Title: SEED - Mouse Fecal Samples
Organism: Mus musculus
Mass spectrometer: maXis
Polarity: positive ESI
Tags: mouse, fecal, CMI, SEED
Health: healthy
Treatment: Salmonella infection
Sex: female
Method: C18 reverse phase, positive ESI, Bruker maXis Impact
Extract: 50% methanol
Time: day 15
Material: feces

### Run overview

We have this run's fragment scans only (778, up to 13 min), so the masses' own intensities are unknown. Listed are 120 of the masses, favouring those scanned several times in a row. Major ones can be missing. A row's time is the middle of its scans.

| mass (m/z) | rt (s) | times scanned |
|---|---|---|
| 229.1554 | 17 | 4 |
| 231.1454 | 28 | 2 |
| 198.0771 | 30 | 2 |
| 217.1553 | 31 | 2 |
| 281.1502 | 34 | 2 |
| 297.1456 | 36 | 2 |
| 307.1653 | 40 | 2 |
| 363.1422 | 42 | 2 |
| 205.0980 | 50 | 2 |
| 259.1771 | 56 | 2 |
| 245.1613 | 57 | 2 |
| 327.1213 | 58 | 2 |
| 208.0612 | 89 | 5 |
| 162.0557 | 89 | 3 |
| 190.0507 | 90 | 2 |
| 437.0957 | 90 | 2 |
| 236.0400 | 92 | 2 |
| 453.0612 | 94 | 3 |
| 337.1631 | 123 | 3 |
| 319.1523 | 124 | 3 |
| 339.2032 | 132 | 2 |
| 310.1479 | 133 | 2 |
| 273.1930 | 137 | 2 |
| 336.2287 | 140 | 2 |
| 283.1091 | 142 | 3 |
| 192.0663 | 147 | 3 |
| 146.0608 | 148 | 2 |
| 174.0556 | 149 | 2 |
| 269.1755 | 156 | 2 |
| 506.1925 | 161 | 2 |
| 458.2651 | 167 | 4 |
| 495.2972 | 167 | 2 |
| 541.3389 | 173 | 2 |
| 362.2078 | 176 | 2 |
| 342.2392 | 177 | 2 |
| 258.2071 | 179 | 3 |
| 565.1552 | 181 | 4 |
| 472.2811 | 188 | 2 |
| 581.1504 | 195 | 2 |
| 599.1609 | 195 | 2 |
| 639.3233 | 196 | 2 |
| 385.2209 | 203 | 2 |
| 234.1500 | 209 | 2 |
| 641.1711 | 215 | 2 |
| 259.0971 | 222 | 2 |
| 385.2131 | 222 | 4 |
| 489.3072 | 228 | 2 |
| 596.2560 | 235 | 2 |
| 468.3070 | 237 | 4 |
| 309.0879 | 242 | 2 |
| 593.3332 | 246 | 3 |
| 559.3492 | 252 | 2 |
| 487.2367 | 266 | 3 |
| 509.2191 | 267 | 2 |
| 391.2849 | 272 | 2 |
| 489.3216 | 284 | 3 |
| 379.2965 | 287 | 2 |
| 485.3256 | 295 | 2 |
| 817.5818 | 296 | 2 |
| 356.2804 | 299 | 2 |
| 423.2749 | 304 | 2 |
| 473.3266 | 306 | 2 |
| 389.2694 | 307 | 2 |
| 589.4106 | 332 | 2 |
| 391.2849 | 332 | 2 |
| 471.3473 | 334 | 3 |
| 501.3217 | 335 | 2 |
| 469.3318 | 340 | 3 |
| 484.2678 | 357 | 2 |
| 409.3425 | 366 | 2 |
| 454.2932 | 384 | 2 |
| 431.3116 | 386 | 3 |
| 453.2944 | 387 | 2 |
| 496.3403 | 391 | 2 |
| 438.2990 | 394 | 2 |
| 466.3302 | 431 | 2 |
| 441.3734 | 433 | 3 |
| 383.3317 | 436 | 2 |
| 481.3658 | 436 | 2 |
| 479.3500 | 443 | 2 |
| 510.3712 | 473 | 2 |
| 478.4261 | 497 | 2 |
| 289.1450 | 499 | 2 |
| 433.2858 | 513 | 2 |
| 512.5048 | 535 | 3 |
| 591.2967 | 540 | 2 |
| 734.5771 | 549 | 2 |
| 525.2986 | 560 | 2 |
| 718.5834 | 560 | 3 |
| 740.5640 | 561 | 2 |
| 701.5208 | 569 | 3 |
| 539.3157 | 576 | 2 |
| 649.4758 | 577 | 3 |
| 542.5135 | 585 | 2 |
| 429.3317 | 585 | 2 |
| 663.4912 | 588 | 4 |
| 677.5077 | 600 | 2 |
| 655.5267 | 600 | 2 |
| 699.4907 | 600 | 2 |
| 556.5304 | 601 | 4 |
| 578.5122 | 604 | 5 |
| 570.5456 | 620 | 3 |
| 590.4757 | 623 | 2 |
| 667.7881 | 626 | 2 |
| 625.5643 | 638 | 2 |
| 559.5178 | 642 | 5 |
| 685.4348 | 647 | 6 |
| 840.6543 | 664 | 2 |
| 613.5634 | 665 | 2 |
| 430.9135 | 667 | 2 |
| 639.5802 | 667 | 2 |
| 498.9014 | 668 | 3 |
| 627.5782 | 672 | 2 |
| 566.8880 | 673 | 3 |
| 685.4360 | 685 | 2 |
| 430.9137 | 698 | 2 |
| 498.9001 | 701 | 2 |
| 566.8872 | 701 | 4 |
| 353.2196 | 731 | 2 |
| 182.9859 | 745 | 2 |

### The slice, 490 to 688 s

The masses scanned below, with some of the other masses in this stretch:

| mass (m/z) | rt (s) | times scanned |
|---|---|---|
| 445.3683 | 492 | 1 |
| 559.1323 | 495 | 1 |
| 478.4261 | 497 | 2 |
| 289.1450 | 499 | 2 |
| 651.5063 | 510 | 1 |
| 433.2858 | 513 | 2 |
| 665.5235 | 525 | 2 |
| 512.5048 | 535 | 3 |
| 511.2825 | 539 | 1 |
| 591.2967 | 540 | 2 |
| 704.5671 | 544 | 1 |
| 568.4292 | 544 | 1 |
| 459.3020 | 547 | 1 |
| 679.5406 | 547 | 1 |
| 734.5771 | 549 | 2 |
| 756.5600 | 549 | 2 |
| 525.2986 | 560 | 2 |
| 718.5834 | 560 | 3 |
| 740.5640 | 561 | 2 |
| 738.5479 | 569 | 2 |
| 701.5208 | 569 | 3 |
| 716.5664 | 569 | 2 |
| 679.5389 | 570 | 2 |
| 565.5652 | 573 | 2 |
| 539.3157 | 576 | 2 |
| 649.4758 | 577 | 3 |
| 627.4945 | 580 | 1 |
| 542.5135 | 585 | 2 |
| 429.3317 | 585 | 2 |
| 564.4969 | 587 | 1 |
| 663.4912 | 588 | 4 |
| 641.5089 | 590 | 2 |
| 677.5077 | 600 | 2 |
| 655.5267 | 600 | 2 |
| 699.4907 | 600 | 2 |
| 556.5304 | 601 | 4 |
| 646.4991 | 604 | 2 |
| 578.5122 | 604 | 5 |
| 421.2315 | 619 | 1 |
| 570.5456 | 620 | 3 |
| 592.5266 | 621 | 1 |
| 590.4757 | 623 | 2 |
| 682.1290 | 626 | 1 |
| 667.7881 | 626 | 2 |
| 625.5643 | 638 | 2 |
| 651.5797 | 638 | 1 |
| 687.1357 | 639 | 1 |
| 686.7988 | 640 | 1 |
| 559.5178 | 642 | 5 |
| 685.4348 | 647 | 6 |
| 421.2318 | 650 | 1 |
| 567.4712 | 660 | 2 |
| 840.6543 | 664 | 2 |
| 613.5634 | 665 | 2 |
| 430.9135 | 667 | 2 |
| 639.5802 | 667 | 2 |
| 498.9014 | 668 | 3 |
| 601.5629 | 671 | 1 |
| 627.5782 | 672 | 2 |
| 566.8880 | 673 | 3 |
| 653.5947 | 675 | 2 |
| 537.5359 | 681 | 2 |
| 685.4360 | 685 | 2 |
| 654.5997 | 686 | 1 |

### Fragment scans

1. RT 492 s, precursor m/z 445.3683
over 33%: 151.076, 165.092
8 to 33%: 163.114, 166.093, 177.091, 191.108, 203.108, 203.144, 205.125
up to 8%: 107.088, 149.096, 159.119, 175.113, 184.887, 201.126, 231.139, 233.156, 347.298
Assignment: Ion formula probably C29H49O3+. This spectrum alone may not be enough to confirm it. Estimated probability 0.57.
Assigned peaks: 347.298 C23H39O2+ (C6H10O lost); 233.156 C15H21O2+; 231.139 C15H19O2+; 205.125 C13H17O2+; 203.144 C14H19O+; 203.108 C13H15O2+; 191.108 C12H15O2+; 177.091 C11H13O2+; 175.113 C12H15O+; 165.092 C10H13O2+; 163.114 C11H15O+; 159.119 C12H15+; 151.076 C9H11O2+; 149.096 C10H13O+; 107.088 C8H11+

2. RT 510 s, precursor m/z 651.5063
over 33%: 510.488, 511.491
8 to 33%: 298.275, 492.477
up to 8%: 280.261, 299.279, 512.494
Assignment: Tentatively the lipid PE-Cer 32:0;O3 (C34H71N2O7P, [M+H]+). Estimated probability 0.51.
Assigned peaks: 510.488 C32H64NO3+ (C2H8NO4P lost); 492.477 C32H62NO2+; 298.275 C18H36NO2+

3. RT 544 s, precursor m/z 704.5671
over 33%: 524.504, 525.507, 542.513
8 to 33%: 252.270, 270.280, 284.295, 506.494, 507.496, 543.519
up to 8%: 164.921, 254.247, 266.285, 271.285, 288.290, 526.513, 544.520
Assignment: Ion C39H78NO9+, likely [M+H]+ of C39H77NO9; structure open. Estimated probability 0.91. Class: Sphingolipids.
Assigned peaks: 543.519 C37H67O2+; 542.513 C33H68NO4+ (C6H10O5 lost); 524.504 C33H66NO3+ (C6H12O6 lost); 506.494 C33H64NO2+ (C6H14O7 lost); 288.290 C17H38NO2+; 284.295 C18H38NO+; 270.280 C17H36NO+; 266.285 C18H36N+; 254.247 C16H32NO+; 252.270 C17H34N+

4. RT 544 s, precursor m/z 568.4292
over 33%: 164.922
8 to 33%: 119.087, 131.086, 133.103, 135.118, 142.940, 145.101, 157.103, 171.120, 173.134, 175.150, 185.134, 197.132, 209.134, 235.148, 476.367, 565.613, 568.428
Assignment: Small ions: 173.134 C13H17+, 157.103 C12H13+, 135.118 C10H15+, 133.103 C10H13+, 131.086 C10H11+, 119.087 C9H11+.

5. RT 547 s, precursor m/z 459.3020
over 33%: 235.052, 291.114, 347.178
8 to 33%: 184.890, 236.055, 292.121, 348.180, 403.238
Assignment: Ion C28H44O3P+, likely [M+H]+ of C28H43O3P; structure open. Estimated probability 0.91. Class: Benzene and substituted derivatives.
Ranked candidates for C28H43O3P [M+H]+: 0.49 bis(2,4-ditert-butylphenyl) hydrogen phosphite, CC(C)(C)c1ccc(OP(O)Oc2ccc(C(C)(C)C)cc2C(C)(C)C)c(C(C)(C)C)c1; 0.03 bis(3,5-ditert-butylphenyl) hydrogen phosphite, CC(C)(C)c1cc(OP(O)Oc2cc(C(C)(C)C)cc(C(C)(C)C)c2)cc(C(C)(C)C)c1; 0.03 bis(3,4-ditert-butylphenyl) hydrogen phosphite, CC(C)(C)c1ccc(OP(O)Oc2ccc(C(C)(C)C)c(C(C)(C)C)c2)cc1C(C)(C)C; 0.45 other
Assigned peaks: 347.178 C20H28O3P+ (C8H16 lost); 291.114 C16H20O3P+ (C12H24 lost); 235.052 C12H12O3P+

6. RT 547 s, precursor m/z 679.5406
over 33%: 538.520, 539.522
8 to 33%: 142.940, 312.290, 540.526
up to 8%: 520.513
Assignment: Ion C36H76N2O7P+, likely [M+H]+ of C36H75N2O7P; structure open. Estimated probability 0.98. Class: Organic phosphoric acids and derivatives.
Assigned peaks: 538.520 C34H68NO3+ (C2H8NO4P lost); 520.513 C34H66NO2+; 312.290 C19H38NO2+

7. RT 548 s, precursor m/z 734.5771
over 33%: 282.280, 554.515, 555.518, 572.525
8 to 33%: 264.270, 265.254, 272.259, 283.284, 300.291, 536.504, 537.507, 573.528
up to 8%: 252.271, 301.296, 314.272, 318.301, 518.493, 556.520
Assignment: Ion C40H80NO10+, likely [M+H]+ of C40H79NO10; structure open. Estimated probability 0.99.
Assigned peaks: 572.525 C34H70NO5+ (C6H10O5 lost); 554.515 C34H68NO4+ (C6H12O6 lost); 536.504 C34H66NO3+ (C6H14O7 lost); 318.301 C18H40NO3+; 314.272 C18H36NO3+; 300.291 C18H38NO2+; 282.280 C18H36NO+; 272.259 C16H34NO2+; 265.254 C18H33O+; 264.270 C18H34N+; 252.271 C17H34N+

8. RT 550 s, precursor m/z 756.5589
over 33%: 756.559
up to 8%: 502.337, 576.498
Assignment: Elutes with scan 7, and together they fit one molecule, C40H79NO10, as [M+H]+ there and [M+Na]+ here. [M+Na]+ of HexCer 34:0;O4, C40H79NO10. Another ion of the same compound would help confirm this. Estimated probability 0.92.
Assigned peaks: 756.559 precursor; 576.498 C34H67NNaO4+ (C6H12O6 lost)

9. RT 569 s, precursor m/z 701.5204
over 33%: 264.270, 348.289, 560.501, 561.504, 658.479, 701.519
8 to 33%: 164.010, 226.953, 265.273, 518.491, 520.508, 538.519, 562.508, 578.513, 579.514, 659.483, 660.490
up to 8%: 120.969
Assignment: Ion C36H75N2NaO7P+, likely [M+Na]+ of C36H75N2O7P; structure open. This scan alone may not settle the call. Estimated probability 0.89.
Assigned peaks: 701.519 precursor; 658.479 C34H70NNaO7P+ (C2H5N lost); 578.513 C34H69NNaO4+ (C2H6NO3P lost); 560.501 C34H67NNaO3+ (C2H8NO4P lost); 264.270 C18H34N+; 120.969 C2H2O4P+

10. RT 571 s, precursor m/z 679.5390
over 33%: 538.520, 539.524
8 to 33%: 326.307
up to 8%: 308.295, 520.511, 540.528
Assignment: Comes out with scan 9, and the two masses fit one molecule, C36H75N2O7P, as [M+Na]+ there and [M+H]+ here. Tentatively the lipid PE-Cer 34:0;O3 (C36H75N2O7P, [M+H]+). Estimated probability 0.63.
Assigned peaks: 538.520 C34H68NO3+ (C2H8NO4P lost); 520.511 C34H66NO2+; 326.307 C20H40NO2+; 308.295 C20H38NO+

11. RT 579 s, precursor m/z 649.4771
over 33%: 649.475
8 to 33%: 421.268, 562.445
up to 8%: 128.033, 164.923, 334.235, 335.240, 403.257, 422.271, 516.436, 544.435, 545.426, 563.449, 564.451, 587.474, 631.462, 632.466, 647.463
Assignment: Ion C35H66N2NaO7+, likely [M+Na]+ of C35H66N2O7; structure open. Estimated probability 0.98. Class: Carboxylic acids and derivatives.
Ranked candidates for C35H66N2O7 [M+Na]+: 0.15 NAGlySer 14:0/16:0, CCCCCCCCCCCCCC(=O)OC(CCCCCCCC)CCCCCCC(=O)NCC(=O)NC(CO)C(=O)O; 0.07 CC(C)CCCCCCCCCCC(=O)OC(CCCCCCCCCCC(C)C)CC(=O)NCC(=O)NC(CO)C(=O)O (in silico); 0.05 CCCCCCCCCCCCCC(=O)OC(CCCCCCCCCCCCC)CC(=O)NCC(=O)NC(CO)C(=O)O (in silico); 0.73 other
Assigned peaks: 649.475 precursor; 587.474 C34H64N2NaO4+ (CH2O3 lost); 562.445 C32H61NNaO5+ (C3H5NO2 lost); 421.268 C21H38N2NaO5+; 334.235 C18H33NNaO3+; 128.033 C3H7NNaO3+

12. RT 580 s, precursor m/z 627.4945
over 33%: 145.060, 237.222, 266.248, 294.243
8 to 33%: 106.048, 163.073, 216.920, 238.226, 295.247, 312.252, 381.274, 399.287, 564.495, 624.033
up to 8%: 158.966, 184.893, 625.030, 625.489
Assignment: Comes out with scan 11, and the two masses fit one molecule, C35H66N2O7, as [M+Na]+ there and [M+H]+ here. Tentatively CCCCCCCCCCC(=O)OC(CCCCCCCCCC)CCCCCCCC(=O)NCC(=O)NC(CO)C(=O)O or a related isomer (C35H66N2O7, [M+H]+). Estimated probability 0.52. Class: Carboxylic acids and derivatives. Another ion of the same compound would help confirm this.
Assigned peaks: 399.287 C21H39N2O5+; 294.243 C18H32NO2+; 266.248 C17H32NO+; 237.222 C16H29O+; 163.073 C5H11N2O4+

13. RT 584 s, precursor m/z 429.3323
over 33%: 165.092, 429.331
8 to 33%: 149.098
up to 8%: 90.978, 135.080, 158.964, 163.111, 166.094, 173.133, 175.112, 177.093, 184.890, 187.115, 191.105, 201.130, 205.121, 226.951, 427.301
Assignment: Formula candidates: C23H45N2O5+ 0.27.

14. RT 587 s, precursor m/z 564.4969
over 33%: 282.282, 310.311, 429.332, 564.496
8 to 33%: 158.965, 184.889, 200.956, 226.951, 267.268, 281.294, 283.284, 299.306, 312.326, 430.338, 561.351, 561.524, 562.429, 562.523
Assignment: Ion formula C33H67NNaO4+; adduct and structure open. Another ion of the same compound would help confirm this.

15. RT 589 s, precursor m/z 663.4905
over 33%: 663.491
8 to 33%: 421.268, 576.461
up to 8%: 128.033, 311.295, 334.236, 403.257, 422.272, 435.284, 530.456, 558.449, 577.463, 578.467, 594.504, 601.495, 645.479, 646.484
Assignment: Tentatively Topostin D (D640), CCCCCCCCCCCCCC(CC(=O)NCC(=O)NC(CO)C(=O)O)OC(=O)CCCCCCCCCCCC(C)C or a related isomer (C36H68N2O7, [M+Na]+). Estimated probability 0.53. Class: Carboxylic acids and derivatives.
Assigned peaks: 663.491 precursor; 645.479 C36H66N2NaO6+ (H2O lost); 601.495 C35H66N2NaO4+ (CH2O3 lost); 576.461 C33H63NNaO5+ (C3H5NO2 lost); 558.449 C33H61NNaO4+ (C3H7NO3 lost); 435.284 C22H40N2NaO5+; 421.268 C21H38N2NaO5+; 334.236 C18H33NNaO3+; 311.295 C20H39O2+; 128.033 C3H7NNaO3+

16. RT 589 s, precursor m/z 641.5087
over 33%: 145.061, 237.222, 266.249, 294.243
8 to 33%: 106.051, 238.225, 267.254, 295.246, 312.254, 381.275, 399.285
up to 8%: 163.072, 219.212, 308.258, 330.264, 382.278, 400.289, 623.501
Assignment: Appears at about the same time as scan 15, and the two masses fit one molecule, C36H68N2O7, as [M+Na]+ there and [M+H]+ here. That would make the ion C36H69N2O7+.
Ranked candidates for C36H68N2O7 [M+H]+: 0.21 Topostin D (D640), CCCCCCCCCCCCCC(CC(=O)NCC(=O)NC(CO)C(=O)O)OC(=O)CCCCCCCCCCCC(C)C; 0.20 CC(C)CCCCCCCCCCCC(=O)OC(CCCCCCCCCCC(C)C)CC(=O)NCC(=O)NC(CO)C(=O)O; 0.13 NAGlySer 15:0/16:0, CCCCCCCCCCCCCCC(=O)OC(CCCCCCCC)CCCCCCC(=O)NCC(=O)NC(CO)C(=O)O; 0.46 other
Assigned peaks: 623.501 C36H67N2O6+ (H2O lost); 399.285 C21H39N2O5+; 330.264 C18H36NO4+; 312.254 C18H34NO3+; 308.258 C19H34NO2+; 294.243 C18H32NO2+; 266.249 C17H32NO+; 237.222 C16H29O+; 219.212 C16H27+; 163.072 C5H11N2O4+; 145.061 C5H9N2O3+; 106.051 C3H8NO3+

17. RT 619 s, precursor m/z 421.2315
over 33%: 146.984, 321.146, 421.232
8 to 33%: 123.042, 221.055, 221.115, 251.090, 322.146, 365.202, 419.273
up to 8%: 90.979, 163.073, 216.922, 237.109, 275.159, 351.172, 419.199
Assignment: [M+Na]+ of C18H39O7P; best candidate, uncertain: Tri(butoxyethyl)phosphate, CCCCOCCOP(=O)(OCCOCCCC)OCCOCCCC. Estimated probability 0.64. Class: Organic phosphoric acids and derivatives.
Ranked candidates for C18H39O7P [M+Na]+: 0.71 Tri(butoxyethyl)phosphate, CCCCOCCOP(=O)(OCCOCCCC)OCCOCCCC; 0.29 other
Assigned peaks: 421.232 precursor; 321.146 C12H27NaO6P+ (C6H12O lost); 221.055 C6H15NaO5P+

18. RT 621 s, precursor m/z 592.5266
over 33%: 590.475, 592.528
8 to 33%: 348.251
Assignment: Ion formula probably C35H71NNaO4+. Another ion of the same compound would help confirm this.

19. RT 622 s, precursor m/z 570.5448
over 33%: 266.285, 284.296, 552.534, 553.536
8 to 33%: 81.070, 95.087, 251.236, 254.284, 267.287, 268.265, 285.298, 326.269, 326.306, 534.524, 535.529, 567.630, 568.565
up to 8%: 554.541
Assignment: Tentatively the lipid Cer 35:0;O3 (C35H71NO4, [M+H]+). Estimated probability 0.51.
Assigned peaks: 552.534 C35H70NO3+ (H2O lost); 534.524 C35H68NO2+ (2 H2O lost); 326.306 C20H40NO2+; 284.296 C18H38NO+; 268.265 C17H34NO+; 266.285 C18H36N+; 254.284 C17H36N+; 95.087 C7H11+; 81.070 C6H9+

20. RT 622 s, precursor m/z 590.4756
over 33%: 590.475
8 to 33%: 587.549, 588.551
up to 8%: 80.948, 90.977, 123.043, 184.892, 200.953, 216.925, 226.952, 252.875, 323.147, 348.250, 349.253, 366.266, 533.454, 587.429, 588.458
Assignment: Ion formula probably C34H65NNaO5+.

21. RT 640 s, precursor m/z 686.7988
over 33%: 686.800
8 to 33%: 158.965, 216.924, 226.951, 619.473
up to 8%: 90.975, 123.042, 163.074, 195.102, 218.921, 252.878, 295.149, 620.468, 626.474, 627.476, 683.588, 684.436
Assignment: Reads as inorganic or metal-containing ion. This scan alone may not settle the call. Estimated probability 0.66.

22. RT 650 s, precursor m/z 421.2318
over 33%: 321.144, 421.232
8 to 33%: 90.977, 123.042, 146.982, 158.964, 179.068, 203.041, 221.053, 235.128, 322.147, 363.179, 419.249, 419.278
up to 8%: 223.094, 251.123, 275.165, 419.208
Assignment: [M+Na]+ of C18H39O7P; best candidate, uncertain: Tri(butoxyethyl)phosphate, CCCCOCCOP(=O)(OCCOCCCC)OCCOCCCC.

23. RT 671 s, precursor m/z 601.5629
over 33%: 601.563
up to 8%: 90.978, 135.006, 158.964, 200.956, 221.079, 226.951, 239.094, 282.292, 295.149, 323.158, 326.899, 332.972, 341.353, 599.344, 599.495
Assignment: Reads as inorganic or metal-containing ion. Estimated probability 0.80.

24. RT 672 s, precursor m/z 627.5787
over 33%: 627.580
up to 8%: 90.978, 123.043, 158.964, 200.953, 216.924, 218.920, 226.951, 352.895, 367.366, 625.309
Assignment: Reads as inorganic or metal-containing ion. Estimated probability 0.80.

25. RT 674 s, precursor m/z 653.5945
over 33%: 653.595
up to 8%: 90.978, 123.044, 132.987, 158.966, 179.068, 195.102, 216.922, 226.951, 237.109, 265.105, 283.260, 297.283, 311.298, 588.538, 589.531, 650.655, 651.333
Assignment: Reads as inorganic or metal-containing ion. This scan alone may not settle the call. Estimated probability 0.78.

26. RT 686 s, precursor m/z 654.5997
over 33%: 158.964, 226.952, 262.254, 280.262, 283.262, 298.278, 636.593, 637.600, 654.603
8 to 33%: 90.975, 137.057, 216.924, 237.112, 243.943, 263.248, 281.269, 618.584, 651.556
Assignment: Neutral losses: H2O to 636.593, 2 H2O to 618.584.

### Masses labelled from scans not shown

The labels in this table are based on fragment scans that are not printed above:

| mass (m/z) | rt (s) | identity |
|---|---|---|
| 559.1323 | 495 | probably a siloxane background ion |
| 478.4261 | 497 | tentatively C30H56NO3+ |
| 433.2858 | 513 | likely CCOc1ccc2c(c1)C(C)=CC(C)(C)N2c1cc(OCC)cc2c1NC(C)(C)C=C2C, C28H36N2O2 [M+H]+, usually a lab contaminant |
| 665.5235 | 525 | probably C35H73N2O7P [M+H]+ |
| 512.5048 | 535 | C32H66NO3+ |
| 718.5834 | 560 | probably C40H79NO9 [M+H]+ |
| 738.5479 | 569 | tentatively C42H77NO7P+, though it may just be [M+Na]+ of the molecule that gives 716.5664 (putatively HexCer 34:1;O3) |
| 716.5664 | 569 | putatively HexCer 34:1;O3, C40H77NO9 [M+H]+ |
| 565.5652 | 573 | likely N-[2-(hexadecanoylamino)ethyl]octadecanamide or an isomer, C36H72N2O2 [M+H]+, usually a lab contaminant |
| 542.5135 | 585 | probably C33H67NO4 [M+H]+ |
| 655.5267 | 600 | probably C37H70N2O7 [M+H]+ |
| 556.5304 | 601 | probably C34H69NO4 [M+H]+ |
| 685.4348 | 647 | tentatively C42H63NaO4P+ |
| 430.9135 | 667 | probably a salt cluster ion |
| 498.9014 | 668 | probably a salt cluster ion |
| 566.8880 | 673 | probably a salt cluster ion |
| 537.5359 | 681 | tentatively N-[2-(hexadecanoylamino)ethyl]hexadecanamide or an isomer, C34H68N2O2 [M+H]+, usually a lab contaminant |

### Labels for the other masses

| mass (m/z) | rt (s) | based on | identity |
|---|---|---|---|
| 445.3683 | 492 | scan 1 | tentatively C29H49O3+ |
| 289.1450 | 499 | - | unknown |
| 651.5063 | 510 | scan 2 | tentatively PE-Cer 32:0;O3, C34H71N2O7P [M+H]+ |
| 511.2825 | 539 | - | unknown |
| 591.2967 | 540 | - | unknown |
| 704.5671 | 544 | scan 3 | probably C39H77NO9 [M+H]+ |
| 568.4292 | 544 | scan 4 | unknown |
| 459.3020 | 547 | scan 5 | probably C28H43O3P [M+H]+ |
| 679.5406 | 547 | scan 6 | probably C36H75N2O7P [M+H]+ |
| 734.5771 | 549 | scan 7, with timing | probably [M+H]+ of the molecule that gives 756.5600 (likely HexCer 34:0;O4) |
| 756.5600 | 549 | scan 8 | likely HexCer 34:0;O4, C40H79NO10 [M+Na]+ |
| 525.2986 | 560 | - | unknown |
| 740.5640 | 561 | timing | probably [M+Na]+ of the molecule that gives 718.5834 (C40H79NO9) |
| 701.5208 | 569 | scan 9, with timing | probably [M+Na]+ of the molecule that gives 679.5389 (tentatively PE-Cer 34:0;O3) |
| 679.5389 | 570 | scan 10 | tentatively PE-Cer 34:0;O3, C36H75N2O7P [M+H]+ |
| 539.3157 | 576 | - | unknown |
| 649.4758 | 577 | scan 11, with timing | probably [M+Na]+ of the molecule that gives 627.4945 (C35H66N2O7) |
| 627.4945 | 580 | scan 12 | tentatively CCCCCCCCCCC(=O)OC(CCCCCCCCCC)CCCCCCCC(=O)NCC(=O)NC(CO)C(=O)O or an isomer, C35H66N2O7 [M+H]+ |
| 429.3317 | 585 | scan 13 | unknown |
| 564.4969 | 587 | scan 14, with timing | probably [M+Na]+ of the molecule that gives 542.5135 (C33H67NO4) |
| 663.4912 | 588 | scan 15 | tentatively Topostin D (D640) or an isomer, C36H68N2O7 [M+Na]+ |
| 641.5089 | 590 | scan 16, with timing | probably [M+H]+ of the molecule that gives 663.4912 (tentatively Topostin D (D640) or an isomer) |
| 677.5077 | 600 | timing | probably [M+Na]+ of the molecule that gives 655.5267 (C37H70N2O7) |
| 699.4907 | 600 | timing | probably [M+2Na-H]+ of the molecule that gives 655.5267 (C37H70N2O7) |
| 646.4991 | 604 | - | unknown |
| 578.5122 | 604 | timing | probably [M+Na]+ of the molecule that gives 556.5304 (C34H69NO4) |
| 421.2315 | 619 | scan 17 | tentatively Tri(butoxyethyl)phosphate, C18H39O7P [M+Na]+, usually a lab contaminant |
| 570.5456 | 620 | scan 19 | tentatively Cer 35:0;O3, C35H71NO4 [M+H]+ |
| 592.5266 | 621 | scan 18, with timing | probably [M+Na]+ of the molecule that gives 570.5456 (tentatively Cer 35:0;O3) |
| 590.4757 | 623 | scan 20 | tentatively C34H65NNaO5+ |
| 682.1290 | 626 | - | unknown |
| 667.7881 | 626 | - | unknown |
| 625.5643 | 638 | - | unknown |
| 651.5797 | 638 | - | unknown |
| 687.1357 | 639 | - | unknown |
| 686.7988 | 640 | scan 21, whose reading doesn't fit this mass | unknown |
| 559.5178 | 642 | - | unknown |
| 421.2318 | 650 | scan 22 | tentatively Tri(butoxyethyl)phosphate, C18H39O7P [M+Na]+, usually a lab contaminant |
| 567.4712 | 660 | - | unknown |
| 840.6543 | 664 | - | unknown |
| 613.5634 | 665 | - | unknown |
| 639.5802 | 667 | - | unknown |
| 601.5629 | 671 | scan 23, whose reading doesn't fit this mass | unknown |
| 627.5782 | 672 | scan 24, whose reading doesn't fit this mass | unknown |
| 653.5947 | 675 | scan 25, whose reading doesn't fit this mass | unknown |
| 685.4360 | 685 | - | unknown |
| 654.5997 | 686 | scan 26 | unknown |

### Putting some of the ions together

- At 549 s, 2 masses probably come from one molecule, likely HexCer 34:0;O4 (C40H79NO10): 756.5600 [M+Na]+ and 734.5771 [M+H]+.
- At 560 s, 2 masses probably come from one molecule, C40H79NO9: 718.5834 [M+H]+ and 740.5640 [M+Na]+.
- At 570 s, 2 masses probably come from one molecule, tentatively PE-Cer 34:0;O3 (C36H75N2O7P): 679.5389 [M+H]+ and 701.5208 [M+Na]+.
- At 580 s, 2 masses probably come from one molecule, tentatively CCCCCCCCCCC(=O)OC(CCCCCCCCCC)CCCCCCCC(=O)NCC(=O)NC(CO)C(=O)O or an isomer (C35H66N2O7): 627.4945 [M+H]+ and 649.4758 [M+Na]+.
- At 585 s, 2 masses probably come from one molecule, C33H67NO4: 542.5135 [M+H]+ and 564.4969 [M+Na]+.
- At 588 s, 2 masses probably come from one molecule, tentatively Topostin D (D640) or an isomer (C36H68N2O7): 663.4912 [M+Na]+ and 641.5089 [M+H]+.
- At 600 s, 3 masses probably come from one molecule, C37H70N2O7: 655.5267 [M+H]+, 677.5077 [M+Na]+ and 699.4907 [M+2Na-H]+.
- At 601 s, 2 masses probably come from one molecule, C34H69NO4: 556.5304 [M+H]+ and 578.5122 [M+Na]+.
- At 620 s, 2 masses probably come from one molecule, tentatively Cer 35:0;O3 (C35H71NO4): 570.5456 [M+H]+ and 592.5266 [M+Na]+.